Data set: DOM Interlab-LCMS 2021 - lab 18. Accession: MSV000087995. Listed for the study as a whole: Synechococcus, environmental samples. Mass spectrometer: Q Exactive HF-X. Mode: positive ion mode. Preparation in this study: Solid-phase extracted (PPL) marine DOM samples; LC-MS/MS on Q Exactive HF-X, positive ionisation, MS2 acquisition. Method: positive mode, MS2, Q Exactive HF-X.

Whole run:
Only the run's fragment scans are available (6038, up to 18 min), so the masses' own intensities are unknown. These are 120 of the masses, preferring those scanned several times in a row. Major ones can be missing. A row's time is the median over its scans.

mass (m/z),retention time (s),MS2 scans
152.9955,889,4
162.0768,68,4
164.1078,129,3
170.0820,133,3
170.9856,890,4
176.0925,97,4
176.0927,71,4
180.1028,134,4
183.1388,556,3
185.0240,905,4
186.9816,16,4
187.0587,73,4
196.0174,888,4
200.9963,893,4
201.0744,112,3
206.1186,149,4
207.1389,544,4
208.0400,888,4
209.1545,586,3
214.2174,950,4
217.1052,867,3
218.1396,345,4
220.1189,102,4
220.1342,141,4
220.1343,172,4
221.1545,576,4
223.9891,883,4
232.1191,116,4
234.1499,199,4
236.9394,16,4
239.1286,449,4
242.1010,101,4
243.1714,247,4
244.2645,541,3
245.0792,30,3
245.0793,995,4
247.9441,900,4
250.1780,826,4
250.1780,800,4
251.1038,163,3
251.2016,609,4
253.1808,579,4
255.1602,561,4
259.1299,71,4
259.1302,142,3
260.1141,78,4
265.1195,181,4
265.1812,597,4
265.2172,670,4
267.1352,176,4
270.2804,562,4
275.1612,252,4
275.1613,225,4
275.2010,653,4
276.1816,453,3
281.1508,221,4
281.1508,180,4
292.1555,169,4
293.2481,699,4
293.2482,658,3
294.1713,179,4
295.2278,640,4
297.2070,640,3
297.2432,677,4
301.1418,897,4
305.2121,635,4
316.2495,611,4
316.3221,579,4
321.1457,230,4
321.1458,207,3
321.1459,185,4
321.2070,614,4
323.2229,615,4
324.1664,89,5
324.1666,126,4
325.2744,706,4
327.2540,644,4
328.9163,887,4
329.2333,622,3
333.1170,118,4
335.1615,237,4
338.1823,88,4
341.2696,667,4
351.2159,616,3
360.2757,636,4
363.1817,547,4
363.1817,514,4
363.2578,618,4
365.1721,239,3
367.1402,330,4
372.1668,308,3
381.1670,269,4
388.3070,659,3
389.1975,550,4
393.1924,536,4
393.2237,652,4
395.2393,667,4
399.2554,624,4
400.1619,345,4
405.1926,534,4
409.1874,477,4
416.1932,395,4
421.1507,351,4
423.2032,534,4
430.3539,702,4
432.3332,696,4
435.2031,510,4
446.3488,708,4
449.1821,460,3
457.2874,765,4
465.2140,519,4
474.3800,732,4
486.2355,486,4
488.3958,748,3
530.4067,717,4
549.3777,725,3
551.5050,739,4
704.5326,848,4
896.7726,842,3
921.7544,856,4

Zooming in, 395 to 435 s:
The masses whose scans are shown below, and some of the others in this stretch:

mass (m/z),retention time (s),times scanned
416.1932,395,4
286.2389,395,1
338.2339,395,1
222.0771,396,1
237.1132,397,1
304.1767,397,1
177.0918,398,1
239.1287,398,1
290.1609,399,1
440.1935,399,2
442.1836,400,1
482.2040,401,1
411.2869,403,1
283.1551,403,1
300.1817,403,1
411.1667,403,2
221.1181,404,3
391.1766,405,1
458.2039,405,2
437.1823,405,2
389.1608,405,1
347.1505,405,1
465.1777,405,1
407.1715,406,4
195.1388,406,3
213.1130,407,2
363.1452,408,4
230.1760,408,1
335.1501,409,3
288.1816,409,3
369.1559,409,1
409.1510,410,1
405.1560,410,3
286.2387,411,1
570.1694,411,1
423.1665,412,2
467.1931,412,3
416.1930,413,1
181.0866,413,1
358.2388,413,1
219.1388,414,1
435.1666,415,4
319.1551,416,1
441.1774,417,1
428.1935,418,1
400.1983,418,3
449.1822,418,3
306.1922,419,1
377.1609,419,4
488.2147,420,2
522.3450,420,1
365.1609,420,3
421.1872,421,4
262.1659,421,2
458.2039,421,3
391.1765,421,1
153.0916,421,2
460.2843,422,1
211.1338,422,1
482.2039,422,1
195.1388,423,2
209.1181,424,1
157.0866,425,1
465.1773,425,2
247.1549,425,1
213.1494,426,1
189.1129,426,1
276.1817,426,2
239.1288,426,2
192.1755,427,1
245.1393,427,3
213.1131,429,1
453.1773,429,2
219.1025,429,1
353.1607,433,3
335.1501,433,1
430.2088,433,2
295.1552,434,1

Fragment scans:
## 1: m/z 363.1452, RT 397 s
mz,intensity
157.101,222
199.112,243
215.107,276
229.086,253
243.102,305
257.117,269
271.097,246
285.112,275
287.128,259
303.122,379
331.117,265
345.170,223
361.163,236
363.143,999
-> The ion is C19H23O7+. Estimated probability 1.00.
Assigned peaks:
  m/z 157.101 C12H13+
  m/z 199.112 C14H15O+
  m/z 215.107 C14H15O2+
  m/z 229.086 C14H13O3+
  m/z 243.102 C15H15O3+
  m/z 257.117 C16H17O3+
  m/z 271.097 C16H15O4+
  m/z 285.112 C17H17O4+
  m/z 287.128 C17H19O4+
  m/z 303.122 C17H19O5+
  m/z 331.117 C18H19O6+
  m/z 363.143 C19H23O7+ (precursor)

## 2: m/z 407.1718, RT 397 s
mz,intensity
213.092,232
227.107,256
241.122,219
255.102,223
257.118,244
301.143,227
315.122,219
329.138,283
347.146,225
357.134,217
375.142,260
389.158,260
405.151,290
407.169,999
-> Tentative composition C21H27O8+. Estimated probability 0.70.
Assigned peaks:
  m/z 213.092 C14H13O2+
  m/z 227.107 C15H15O2+
  m/z 241.122 C16H17O2+
  m/z 255.102 C16H15O3+
  m/z 257.118 C16H17O3+
  m/z 301.143 C18H21O4+
  m/z 315.122 C18H19O5+
  m/z 329.138 C19H21O5+
  m/z 357.134 C20H21O6+
  m/z 389.158 C21H25O7+
  m/z 407.169 C21H27O8+ (precursor)
Chance of each structure for C21H26O8 [M+H]+:
  Ailantinol A, COC(=O)C(C)C1CC(=O)OC2CC3C(C)=CC(=O)C(O)C3(C)C3C(=O)OCC213: 0.20
  other: 0.80

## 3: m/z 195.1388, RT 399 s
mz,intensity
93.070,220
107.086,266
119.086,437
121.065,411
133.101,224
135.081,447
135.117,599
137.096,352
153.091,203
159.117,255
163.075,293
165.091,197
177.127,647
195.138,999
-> The ion is C12H19O2+. Estimated probability 1.00.
Assigned peaks:
  m/z 93.070 C7H9+
  m/z 107.086 C8H11+
  m/z 119.086 C9H11+
  m/z 121.065 C8H9O+
  m/z 133.101 C10H13+
  m/z 135.081 C9H11O+
  m/z 135.117 C10H15+
  m/z 137.096 C9H13O+
  m/z 153.091 C9H13O2+
  m/z 159.117 C12H15+
  m/z 165.091 C10H13O2+
  m/z 177.127 C12H17O+
  m/z 195.138 C12H19O2+ (precursor)

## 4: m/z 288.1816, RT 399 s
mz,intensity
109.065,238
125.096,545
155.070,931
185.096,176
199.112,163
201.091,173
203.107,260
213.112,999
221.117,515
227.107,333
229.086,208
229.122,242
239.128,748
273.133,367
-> Tentative composition C14H26NO5+. Estimated probability 0.81.
Assigned peaks:
  m/z 109.065 C7H9O+
  m/z 125.096 C8H13O+
  m/z 155.070 C8H11O3+
  m/z 185.096 C13H13O+
  m/z 199.112 C14H15O+
  m/z 203.107 C13H15O2+
  m/z 213.112 C11H17O4+
  m/z 221.117 C13H17O3+
  m/z 239.128 C13H19O4+

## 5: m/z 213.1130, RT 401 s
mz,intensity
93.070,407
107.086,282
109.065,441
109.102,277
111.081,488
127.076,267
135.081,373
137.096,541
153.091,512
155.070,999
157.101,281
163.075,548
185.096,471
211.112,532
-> Likely formula C11H16O4 ([M+H]+, ion C11H17O4+). Estimated probability 0.95.
Assigned peaks:
  m/z 93.070 C7H9+
  m/z 107.086 C8H11+
  m/z 109.065 C7H9O+
  m/z 109.102 C8H13+
  m/z 111.081 C7H11O+
  m/z 127.076 C7H11O2+
  m/z 135.081 C9H11O+
  m/z 137.096 C9H13O+
  m/z 153.091 C9H13O2+
  m/z 155.070 C8H11O3+
  m/z 163.075 C10H11O2+

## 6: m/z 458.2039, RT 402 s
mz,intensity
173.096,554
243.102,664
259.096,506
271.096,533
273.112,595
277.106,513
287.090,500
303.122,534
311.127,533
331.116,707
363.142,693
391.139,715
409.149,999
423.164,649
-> Tentative composition C21H32NO10+. This scan alone may not settle the call. Estimated probability 0.73.
Assigned peaks:
  m/z 173.096 C12H13O+
  m/z 243.102 C15H15O3+
  m/z 277.106 C15H17O5+
  m/z 311.127 C19H19O4+
  m/z 331.116 C18H19O6+
  m/z 363.142 C19H23O7+
  m/z 391.139 C20H23O8+
  m/z 409.149 C20H25O9+
  m/z 423.164 C21H27O9+

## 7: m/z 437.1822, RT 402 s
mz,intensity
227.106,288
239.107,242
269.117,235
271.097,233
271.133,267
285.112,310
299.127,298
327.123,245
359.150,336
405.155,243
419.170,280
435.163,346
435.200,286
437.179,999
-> Tentative composition C22H29O9+. Estimated probability 0.89.
Assigned peaks:
  m/z 227.106 C15H15O2+
  m/z 239.107 C16H15O2+
  m/z 269.117 C17H17O3+
  m/z 271.097 C16H15O4+
  m/z 271.133 C17H19O3+
  m/z 285.112 C17H17O4+
  m/z 299.127 C18H19O4+
  m/z 327.123 C19H19O5+
  m/z 359.150 C20H23O6+
  m/z 405.155 C21H25O8+
  m/z 419.170 C22H27O8+
  m/z 437.179 C22H29O9+ (precursor)
Chance of each structure for C22H28O9 [M+H]+:
  CCOC(=O)C12OCC34C(CC5C(C)=C(O)C(=O)CC5(C)C3C(O)C1O)OC(=O)CC24: 0.13
  COC(=O)C(CC(=O)O)C1(C)CCC2C(=O)OC(c3ccoc3)CC2(C)C1C(=O)OC: 0.05
  COC(=O)CC(C(=O)OC)C1(C)CCC2C(=O)OC(c3ccoc3)CC2C1C(=O)OC: 0.04
  other: 0.78

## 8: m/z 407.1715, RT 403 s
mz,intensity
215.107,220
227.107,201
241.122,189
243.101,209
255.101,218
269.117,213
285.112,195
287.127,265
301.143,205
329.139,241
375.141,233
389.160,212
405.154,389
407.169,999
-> Tentative composition C21H27O8+. Estimated probability 0.86.
Assigned peaks:
  m/z 215.107 C14H15O2+
  m/z 227.107 C15H15O2+
  m/z 241.122 C16H17O2+
  m/z 243.101 C15H15O3+
  m/z 255.101 C16H15O3+
  m/z 269.117 C17H17O3+
  m/z 285.112 C17H17O4+
  m/z 287.127 C17H19O4+
  m/z 301.143 C18H21O4+
  m/z 329.139 C19H21O5+
  m/z 389.160 C21H25O7+
  m/z 407.169 C21H27O8+ (precursor)

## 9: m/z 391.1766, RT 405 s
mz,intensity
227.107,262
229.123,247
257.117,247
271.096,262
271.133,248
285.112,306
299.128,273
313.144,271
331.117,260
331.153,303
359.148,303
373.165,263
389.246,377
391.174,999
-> Likely formula C21H26O7 ([M+H]+, ion C21H27O7+). Estimated probability 0.92.
Assigned peaks:
  m/z 227.107 C15H15O2+
  m/z 229.123 C15H17O2+
  m/z 257.117 C16H17O3+
  m/z 271.096 C16H15O4+
  m/z 271.133 C17H19O3+
  m/z 285.112 C17H17O4+
  m/z 299.128 C18H19O4+
  m/z 313.144 C19H21O4+
  m/z 331.117 C18H19O6+
  m/z 331.153 C19H23O5+
  m/z 359.148 C20H23O6+
  m/z 373.165 C21H25O6+
  m/z 391.174 C21H27O7+ (precursor)

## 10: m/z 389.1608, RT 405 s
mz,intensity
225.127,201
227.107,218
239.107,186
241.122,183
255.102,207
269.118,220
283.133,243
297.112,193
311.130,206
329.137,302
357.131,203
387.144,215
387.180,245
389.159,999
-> Likely formula C21H24O7 ([M+H]+, ion C21H25O7+). Estimated probability 0.83.
Assigned peaks:
  m/z 225.127 C16H17O+
  m/z 227.107 C15H15O2+
  m/z 239.107 C16H15O2+
  m/z 241.122 C16H17O2+
  m/z 255.102 C16H15O3+
  m/z 269.118 C17H17O3+
  m/z 283.133 C18H19O3+
  m/z 297.112 C18H17O4+
  m/z 311.130 C19H19O4+
  m/z 329.137 C19H21O5+
  m/z 389.159 C21H25O7+ (precursor)
Chance of each structure for C21H24O7 [M+H]+:
  Basiliolide B, C=CC1(C)CCC2C(C)(C(=O)OC)C3C=C4C=C(OC)OC(=O)C1C42OC3=O: 0.03
  annulin B, CCc1c(C)cc2c(c1O)C(=O)C1OC(C)(C(=O)OC)C(=O)C(C)(C)C1C2=O: 0.03
  11,12-Epoxypukalide, C=C(C)C1CCC23OC2C(CC2(C)OC2c2cc(C(=O)OC)c(o2)C1)OC3=O: 0.03
  COC1=CC(=O)C2CC3OC(=O)CC4C(C)=C(OC)C(=O)C(C2(C)C1=O)C34C: 0.03
  other: 0.88

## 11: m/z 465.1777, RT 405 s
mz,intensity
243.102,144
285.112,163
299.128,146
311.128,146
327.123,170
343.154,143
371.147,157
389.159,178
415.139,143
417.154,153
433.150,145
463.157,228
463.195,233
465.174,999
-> Tentative composition C23H29O10+. Estimated probability 0.76.
Assigned peaks:
  m/z 243.102 C15H15O3+
  m/z 285.112 C17H17O4+
  m/z 299.128 C18H19O4+
  m/z 311.128 C19H19O4+
  m/z 327.123 C19H19O5+
  m/z 343.154 C20H23O5+
  m/z 389.159 C21H25O7+
  m/z 415.139 C22H23O8+
  m/z 417.154 C22H25O8+
  m/z 433.150 C22H25O9+
  m/z 465.174 C23H29O10+ (precursor)

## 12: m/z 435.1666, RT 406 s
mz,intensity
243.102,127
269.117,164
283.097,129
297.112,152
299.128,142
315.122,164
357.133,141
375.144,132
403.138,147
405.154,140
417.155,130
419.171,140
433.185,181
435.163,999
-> Tentative composition C22H27O9+. Estimated probability 0.87.
Assigned peaks:
  m/z 243.102 C15H15O3+
  m/z 269.117 C17H17O3+
  m/z 283.097 C17H15O4+
  m/z 297.112 C18H17O4+
  m/z 299.128 C18H19O4+
  m/z 315.122 C18H19O5+
  m/z 357.133 C20H21O6+
  m/z 375.144 C20H23O7+
  m/z 403.138 C21H23O8+
  m/z 405.154 C21H25O8+
  m/z 417.155 C22H25O8+
  m/z 435.163 C22H27O9+ (precursor)

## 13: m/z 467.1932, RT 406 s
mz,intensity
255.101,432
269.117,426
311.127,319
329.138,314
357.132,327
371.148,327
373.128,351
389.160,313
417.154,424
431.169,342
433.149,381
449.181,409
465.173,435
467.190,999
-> Tentative composition C23H31O10+. Estimated probability 0.62.
Assigned peaks:
  m/z 255.101 C16H15O3+
  m/z 269.117 C17H17O3+
  m/z 329.138 C19H21O5+
  m/z 357.132 C20H21O6+
  m/z 371.148 C21H23O6+
  m/z 373.128 C20H21O7+
  m/z 389.160 C21H25O7+
  m/z 417.154 C22H25O8+
  m/z 431.169 C23H27O8+
  m/z 433.149 C22H25O9+
  m/z 449.181 C23H29O9+
  m/z 467.190 C23H31O10+ (precursor)

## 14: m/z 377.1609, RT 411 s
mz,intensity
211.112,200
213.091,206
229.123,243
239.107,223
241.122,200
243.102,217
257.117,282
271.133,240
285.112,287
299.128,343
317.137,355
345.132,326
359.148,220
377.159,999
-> The ion is C20H25O7+. Estimated probability 1.00.
Assigned peaks:
  m/z 211.112 C15H15O+
  m/z 213.091 C14H13O2+
  m/z 229.123 C15H17O2+
  m/z 239.107 C16H15O2+
  m/z 241.122 C16H17O2+
  m/z 243.102 C15H15O3+
  m/z 257.117 C16H17O3+
  m/z 271.133 C17H19O3+
  m/z 285.112 C17H17O4+
  m/z 299.128 C18H19O4+
  m/z 317.137 C18H21O5+
  m/z 345.132 C19H21O6+
  m/z 359.148 C20H23O6+
  m/z 377.159 C20H25O7+ (precursor)

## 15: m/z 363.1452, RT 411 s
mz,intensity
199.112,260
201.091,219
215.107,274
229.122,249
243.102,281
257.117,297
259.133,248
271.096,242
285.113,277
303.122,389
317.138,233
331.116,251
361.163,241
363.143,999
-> The ion is C19H23O7+. Estimated probability 1.00.
Assigned peaks:
  m/z 199.112 C14H15O+
  m/z 201.091 C13H13O2+
  m/z 215.107 C14H15O2+
  m/z 229.122 C15H17O2+
  m/z 243.102 C15H15O3+
  m/z 257.117 C16H17O3+
  m/z 259.133 C16H19O3+
  m/z 271.096 C16H15O4+
  m/z 285.113 C17H17O4+
  m/z 303.122 C17H19O5+
  m/z 317.138 C18H21O5+
  m/z 363.143 C19H23O7+ (precursor)

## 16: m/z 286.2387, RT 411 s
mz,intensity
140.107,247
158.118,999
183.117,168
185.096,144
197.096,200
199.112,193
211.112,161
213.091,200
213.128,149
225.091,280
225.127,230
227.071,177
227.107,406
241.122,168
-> Tentative composition C16H32NO3+. Much of the strong signal is not assigned to this ion.

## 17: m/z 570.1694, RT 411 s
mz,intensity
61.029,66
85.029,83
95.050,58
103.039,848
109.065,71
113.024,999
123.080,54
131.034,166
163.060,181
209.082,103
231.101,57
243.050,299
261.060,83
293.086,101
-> Likely formula C21H28O17 ([M+NH4]+, ion C21H32NO17+). Estimated probability 0.87.
Assigned peaks:
  m/z 61.029 C2H5O2+
  m/z 85.029 C4H5O2+
  m/z 95.050 C6H7O+
  m/z 103.039 C4H7O3+
  m/z 109.065 C7H9O+
  m/z 113.024 C5H5O3+
  m/z 123.080 C8H11O+
  m/z 131.034 C5H7O4+
  m/z 163.060 C6H11O5+
  m/z 209.082 C11H13O4+
  m/z 231.101 C14H15O3+
  m/z 243.050 C10H11O7+
  m/z 261.060 C10H13O8+
  m/z 293.086 C11H17O9+

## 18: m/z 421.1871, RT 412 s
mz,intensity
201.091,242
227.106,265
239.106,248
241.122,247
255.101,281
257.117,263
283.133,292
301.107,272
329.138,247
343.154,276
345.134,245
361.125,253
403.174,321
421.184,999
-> Likely formula C22H28O8 ([M+H]+, ion C22H29O8+). Estimated probability 0.95.
Assigned peaks:
  m/z 201.091 C13H13O2+
  m/z 227.106 C15H15O2+
  m/z 239.106 C16H15O2+
  m/z 241.122 C16H17O2+
  m/z 255.101 C16H15O3+
  m/z 257.117 C16H17O3+
  m/z 283.133 C18H19O3+
  m/z 301.107 C17H17O5+
  m/z 329.138 C19H21O5+
  m/z 343.154 C20H23O5+
  m/z 345.134 C19H21O6+
  m/z 403.174 C22H27O7+
  m/z 421.184 C22H29O8+ (precursor)
Chance of each structure for C22H28O8 [M+H]+:
  COC1=C(OC)C(=O)C2(C)C(C1)CC1OC(=O)CC3C(CO)=C(OC)C(=O)C2C13C: 0.06
  COC(=O)C(CC=O)C1(C)CCC2C(=O)OC(c3ccoc3)CC2(C)C1C(=O)OC: 0.05
  other: 0.89

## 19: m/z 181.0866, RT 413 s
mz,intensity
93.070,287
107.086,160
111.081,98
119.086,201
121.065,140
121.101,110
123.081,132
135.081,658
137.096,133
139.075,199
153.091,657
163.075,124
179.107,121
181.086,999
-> The ion is C10H13O3+. Estimated probability 1.00.
Assigned peaks:
  m/z 93.070 C7H9+
  m/z 107.086 C8H11+
  m/z 111.081 C7H11O+
  m/z 119.086 C9H11+
  m/z 121.065 C8H9O+
  m/z 123.081 C8H11O+
  m/z 135.081 C9H11O+
  m/z 137.096 C9H13O+
  m/z 139.075 C8H11O2+
  m/z 153.091 C9H13O2+
  m/z 163.075 C10H11O2+
  m/z 181.086 C10H13O3+ (precursor)

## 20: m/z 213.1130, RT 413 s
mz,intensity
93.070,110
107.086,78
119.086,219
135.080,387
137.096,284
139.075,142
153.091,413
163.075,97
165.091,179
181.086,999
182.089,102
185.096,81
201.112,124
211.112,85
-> Likely formula C11H16O4 ([M+H]+, ion C11H17O4+). Estimated probability 0.88.
Assigned peaks:
  m/z 93.070 C7H9+
  m/z 107.086 C8H11+
  m/z 119.086 C9H11+
  m/z 135.080 C9H11O+
  m/z 137.096 C9H13O+
  m/z 139.075 C8H11O2+
  m/z 153.091 C9H13O2+
  m/z 163.075 C10H11O2+
  m/z 165.091 C10H13O2+
  m/z 181.086 C10H13O3+

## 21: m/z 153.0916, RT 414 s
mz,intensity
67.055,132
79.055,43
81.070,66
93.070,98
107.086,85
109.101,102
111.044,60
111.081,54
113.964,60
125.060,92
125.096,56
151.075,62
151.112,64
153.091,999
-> The ion is C9H13O2+. Estimated probability 1.00.
Assigned peaks:
  m/z 67.055 C5H7+
  m/z 79.055 C6H7+
  m/z 81.070 C6H9+
  m/z 93.070 C7H9+
  m/z 107.086 C8H11+
  m/z 109.101 C8H13+
  m/z 111.044 C6H7O2+
  m/z 111.081 C7H11O+
  m/z 125.060 C7H9O2+
  m/z 125.096 C8H13O+
  m/z 153.091 C9H13O2+ (precursor)

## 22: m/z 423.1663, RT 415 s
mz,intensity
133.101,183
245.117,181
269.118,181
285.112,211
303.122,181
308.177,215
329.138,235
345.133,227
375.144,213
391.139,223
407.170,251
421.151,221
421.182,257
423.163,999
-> Tentative composition C21H27O9+. Estimated probability 0.84.
Assigned peaks:
  m/z 133.101 C10H13+
  m/z 245.117 C15H17O3+
  m/z 269.118 C17H17O3+
  m/z 285.112 C17H17O4+
  m/z 303.122 C17H19O5+
  m/z 329.138 C19H21O5+
  m/z 345.133 C19H21O6+
  m/z 375.144 C20H23O7+
  m/z 391.139 C20H23O8+
  m/z 423.163 C21H27O9+ (precursor)

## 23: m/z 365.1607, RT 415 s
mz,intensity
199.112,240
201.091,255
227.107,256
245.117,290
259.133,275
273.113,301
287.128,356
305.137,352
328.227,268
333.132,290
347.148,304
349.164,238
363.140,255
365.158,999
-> Likely formula C19H24O7 ([M+H]+, ion C19H25O7+). Estimated probability 0.83.
Assigned peaks:
  m/z 199.112 C14H15O+
  m/z 201.091 C13H13O2+
  m/z 227.107 C15H15O2+
  m/z 245.117 C15H17O3+
  m/z 259.133 C16H19O3+
  m/z 273.113 C16H17O4+
  m/z 287.128 C17H19O4+
  m/z 347.148 C19H23O6+
  m/z 365.158 C19H25O7+ (precursor)

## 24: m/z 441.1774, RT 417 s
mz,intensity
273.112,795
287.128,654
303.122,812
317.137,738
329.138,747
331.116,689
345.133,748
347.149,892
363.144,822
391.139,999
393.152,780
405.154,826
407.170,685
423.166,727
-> Likely formula C21H28O10 ([M+H]+, ion C21H29O10+). Estimated probability 0.83.
Assigned peaks:
  m/z 273.112 C16H17O4+
  m/z 287.128 C17H19O4+
  m/z 303.122 C17H19O5+
  m/z 329.138 C19H21O5+
  m/z 345.133 C19H21O6+
  m/z 347.149 C19H23O6+
  m/z 363.144 C19H23O7+
  m/z 391.139 C20H23O8+
  m/z 405.154 C21H25O8+
  m/z 423.166 C21H27O9+

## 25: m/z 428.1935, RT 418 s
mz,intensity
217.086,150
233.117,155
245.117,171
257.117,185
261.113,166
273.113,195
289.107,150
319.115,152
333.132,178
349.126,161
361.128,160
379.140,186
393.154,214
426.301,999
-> Likely formula C20H26O9 ([M+NH4]+, ion C20H30NO9+). Estimated probability 0.97.
Assigned peaks:
  m/z 217.086 C13H13O3+
  m/z 233.117 C14H17O3+
  m/z 245.117 C15H17O3+
  m/z 261.113 C15H17O4+
  m/z 361.128 C19H21O7+
  m/z 379.140 C19H23O8+
  m/z 393.154 C20H25O8+

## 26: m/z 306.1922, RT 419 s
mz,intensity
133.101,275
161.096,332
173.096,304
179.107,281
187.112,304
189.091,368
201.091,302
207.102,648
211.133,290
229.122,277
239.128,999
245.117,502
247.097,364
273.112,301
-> Tentative composition C14H28NO6+. This ion alone may not settle the call.

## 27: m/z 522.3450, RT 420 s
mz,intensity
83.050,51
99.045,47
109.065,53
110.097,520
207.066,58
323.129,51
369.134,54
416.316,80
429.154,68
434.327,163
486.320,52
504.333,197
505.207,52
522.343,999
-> Likely formula C29H47NO7 ([M+H]+, ion C29H48NO7+). This scan alone may not settle the call. Estimated probability 0.77.
Assigned peaks:
  m/z 83.050 C5H7O+
  m/z 99.045 C5H7O2+
  m/z 109.065 C7H9O+
  m/z 110.097 C7H12N+
  m/z 207.066 C11H11O4+
  m/z 416.316 C26H42NO3+
  m/z 434.327 C26H44NO4+
  m/z 486.320 C29H44NO5+
  m/z 504.333 C29H46NO6+
  m/z 522.343 C29H48NO7+ (precursor)

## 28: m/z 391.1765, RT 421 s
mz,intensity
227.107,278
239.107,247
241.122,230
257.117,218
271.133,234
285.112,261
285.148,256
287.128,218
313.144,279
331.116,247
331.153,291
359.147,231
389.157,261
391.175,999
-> The ion is C21H27O7+. Estimated probability 1.00.
Assigned peaks:
  m/z 227.107 C15H15O2+
  m/z 239.107 C16H15O2+
  m/z 241.122 C16H17O2+
  m/z 257.117 C16H17O3+
  m/z 271.133 C17H19O3+
  m/z 285.112 C17H17O4+
  m/z 285.148 C18H21O3+
  m/z 287.128 C17H19O4+
  m/z 313.144 C19H21O4+
  m/z 331.116 C18H19O6+
  m/z 331.153 C19H23O5+
  m/z 391.175 C21H27O7+ (precursor)

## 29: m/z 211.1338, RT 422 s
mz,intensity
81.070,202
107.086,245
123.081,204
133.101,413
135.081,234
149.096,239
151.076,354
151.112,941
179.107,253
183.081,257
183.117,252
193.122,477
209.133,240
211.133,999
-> The ion is C12H19O3+. Estimated probability 1.00.
Assigned peaks:
  m/z 81.070 C6H9+
  m/z 107.086 C8H11+
  m/z 123.081 C8H11O+
  m/z 133.101 C10H13+
  m/z 135.081 C9H11O+
  m/z 149.096 C10H13O+
  m/z 151.076 C9H11O2+
  m/z 151.112 C10H15O+
  m/z 179.107 C11H15O2+
  m/z 193.122 C12H17O2+
  m/z 211.133 C12H19O3+ (precursor)

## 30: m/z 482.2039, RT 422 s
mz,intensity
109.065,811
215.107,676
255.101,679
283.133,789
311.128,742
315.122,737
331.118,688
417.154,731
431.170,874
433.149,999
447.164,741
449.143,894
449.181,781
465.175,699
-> Tentative composition C23H32NO10+. This ion alone may not settle the call. Estimated probability 0.72.
Assigned peaks:
  m/z 109.065 C7H9O+
  m/z 215.107 C14H15O2+
  m/z 255.101 C16H15O3+
  m/z 283.133 C18H19O3+
  m/z 315.122 C18H19O5+
  m/z 331.118 C18H19O6+
  m/z 417.154 C22H25O8+
  m/z 433.149 C22H25O9+
  m/z 447.164 C23H27O9+
  m/z 465.175 C23H29O10+

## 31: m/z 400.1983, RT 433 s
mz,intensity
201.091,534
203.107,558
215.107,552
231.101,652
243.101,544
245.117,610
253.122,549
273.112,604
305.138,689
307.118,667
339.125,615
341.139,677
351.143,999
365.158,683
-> Likely formula C19H26O8 ([M+NH4]+, ion C19H30NO8+). Estimated probability 0.97.
Assigned peaks:
  m/z 201.091 C13H13O2+
  m/z 203.107 C13H15O2+
  m/z 215.107 C14H15O2+
  m/z 253.122 C17H17O2+
  m/z 273.112 C16H17O4+
  m/z 305.138 C17H21O5+
  m/z 307.118 C16H19O6+
  m/z 351.143 C18H23O7+
  m/z 365.158 C19H25O7+

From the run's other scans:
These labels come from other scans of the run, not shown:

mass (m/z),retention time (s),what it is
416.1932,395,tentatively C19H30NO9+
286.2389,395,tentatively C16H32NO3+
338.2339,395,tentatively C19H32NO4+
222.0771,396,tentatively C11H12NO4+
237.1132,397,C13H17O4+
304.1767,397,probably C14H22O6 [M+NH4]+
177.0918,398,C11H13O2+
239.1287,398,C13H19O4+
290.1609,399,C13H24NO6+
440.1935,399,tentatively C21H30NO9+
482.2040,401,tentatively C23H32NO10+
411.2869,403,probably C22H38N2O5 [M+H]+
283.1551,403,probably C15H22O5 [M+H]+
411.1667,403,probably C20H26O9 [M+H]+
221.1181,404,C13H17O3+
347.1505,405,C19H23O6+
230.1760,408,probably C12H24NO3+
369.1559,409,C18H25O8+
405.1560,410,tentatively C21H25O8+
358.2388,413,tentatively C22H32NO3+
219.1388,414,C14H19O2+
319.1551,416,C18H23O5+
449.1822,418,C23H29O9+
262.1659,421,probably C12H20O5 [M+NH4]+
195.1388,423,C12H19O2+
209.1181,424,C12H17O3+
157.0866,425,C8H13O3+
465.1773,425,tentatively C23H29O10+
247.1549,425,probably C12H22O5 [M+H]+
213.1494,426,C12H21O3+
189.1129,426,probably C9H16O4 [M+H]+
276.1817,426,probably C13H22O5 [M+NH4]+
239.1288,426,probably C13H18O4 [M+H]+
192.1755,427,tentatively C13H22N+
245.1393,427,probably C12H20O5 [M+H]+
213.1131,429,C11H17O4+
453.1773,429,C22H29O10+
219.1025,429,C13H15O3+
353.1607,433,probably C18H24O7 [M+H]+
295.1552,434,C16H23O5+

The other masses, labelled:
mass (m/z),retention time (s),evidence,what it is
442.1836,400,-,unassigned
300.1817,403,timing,probably [M+NH4]+ of the molecule that gives 283.1551 (C15H22O5)
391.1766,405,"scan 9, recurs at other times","probably C21H26O7 [M+H]+ (perhaps background, or a peak's tail)"
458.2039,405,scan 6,tentatively C21H32NO10+
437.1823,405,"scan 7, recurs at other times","tentatively C22H29O9+ (perhaps background, or a peak's tail)"
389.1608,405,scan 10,probably C21H24O7 [M+H]+
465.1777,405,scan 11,tentatively C23H29O10+
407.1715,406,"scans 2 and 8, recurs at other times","tentatively C21H27O8+ (perhaps background, or a peak's tail)"
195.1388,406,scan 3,C12H19O2+
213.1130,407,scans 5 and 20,probably C11H16O4 [M+H]+
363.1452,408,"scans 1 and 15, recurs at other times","C19H23O7+ (perhaps background, or a peak's tail)"
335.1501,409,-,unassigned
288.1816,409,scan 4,tentatively C14H26NO5+
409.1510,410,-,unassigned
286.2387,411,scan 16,tentatively C16H32NO3+ (the spectrum may be mixed)
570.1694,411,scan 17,probably C21H28O17 [M+NH4]+
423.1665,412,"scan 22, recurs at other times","tentatively C21H27O9+ (perhaps background, or a peak's tail)"
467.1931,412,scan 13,tentatively C23H31O10+
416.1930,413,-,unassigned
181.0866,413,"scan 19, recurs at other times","C10H13O3+ (perhaps background, or a peak's tail)"
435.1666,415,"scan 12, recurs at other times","tentatively C22H27O9+ (perhaps background, or a peak's tail)"
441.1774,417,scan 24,probably C21H28O10 [M+H]+
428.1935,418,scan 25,probably C20H26O9 [M+NH4]+
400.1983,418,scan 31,probably C19H26O8 [M+NH4]+
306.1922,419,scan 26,tentatively C14H28NO6+
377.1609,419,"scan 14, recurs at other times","C20H25O7+ (perhaps background, or a peak's tail)"
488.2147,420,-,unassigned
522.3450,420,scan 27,probably C29H47NO7 [M+H]+
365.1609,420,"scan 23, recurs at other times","probably C19H24O7 [M+H]+ (perhaps background, or a peak's tail)"
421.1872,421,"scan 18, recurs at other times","probably C22H28O8 [M+H]+ (perhaps background, or a peak's tail)"
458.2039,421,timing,probably [M+NH4]+ of the molecule that gives 441.1774 (C21H28O10)
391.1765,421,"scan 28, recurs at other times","C21H27O7+ (perhaps background, or a peak's tail)"
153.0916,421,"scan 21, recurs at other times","C9H13O2+ (perhaps background, or a peak's tail)"
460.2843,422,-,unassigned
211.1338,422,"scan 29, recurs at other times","C12H19O3+ (perhaps background, or a peak's tail)"
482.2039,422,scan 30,tentatively C23H32NO10+
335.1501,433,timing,probably [M+H-H2O]+ of the molecule that gives 353.1607 (C18H24O7)
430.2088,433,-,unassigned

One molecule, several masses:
- At 403 s, 2 masses probably come from one molecule, C15H22O5: 283.1551 [M+H]+ and 300.1817 [M+NH4]+.
- At 417 s, 2 masses probably come from one molecule, C21H28O10: 441.1774 [M+H]+ and 458.2039 [M+NH4]+.
- At 433 s, 2 masses probably come from one molecule, C18H24O7: 353.1607 [M+H]+ and 335.1501 [M+H-H2O]+.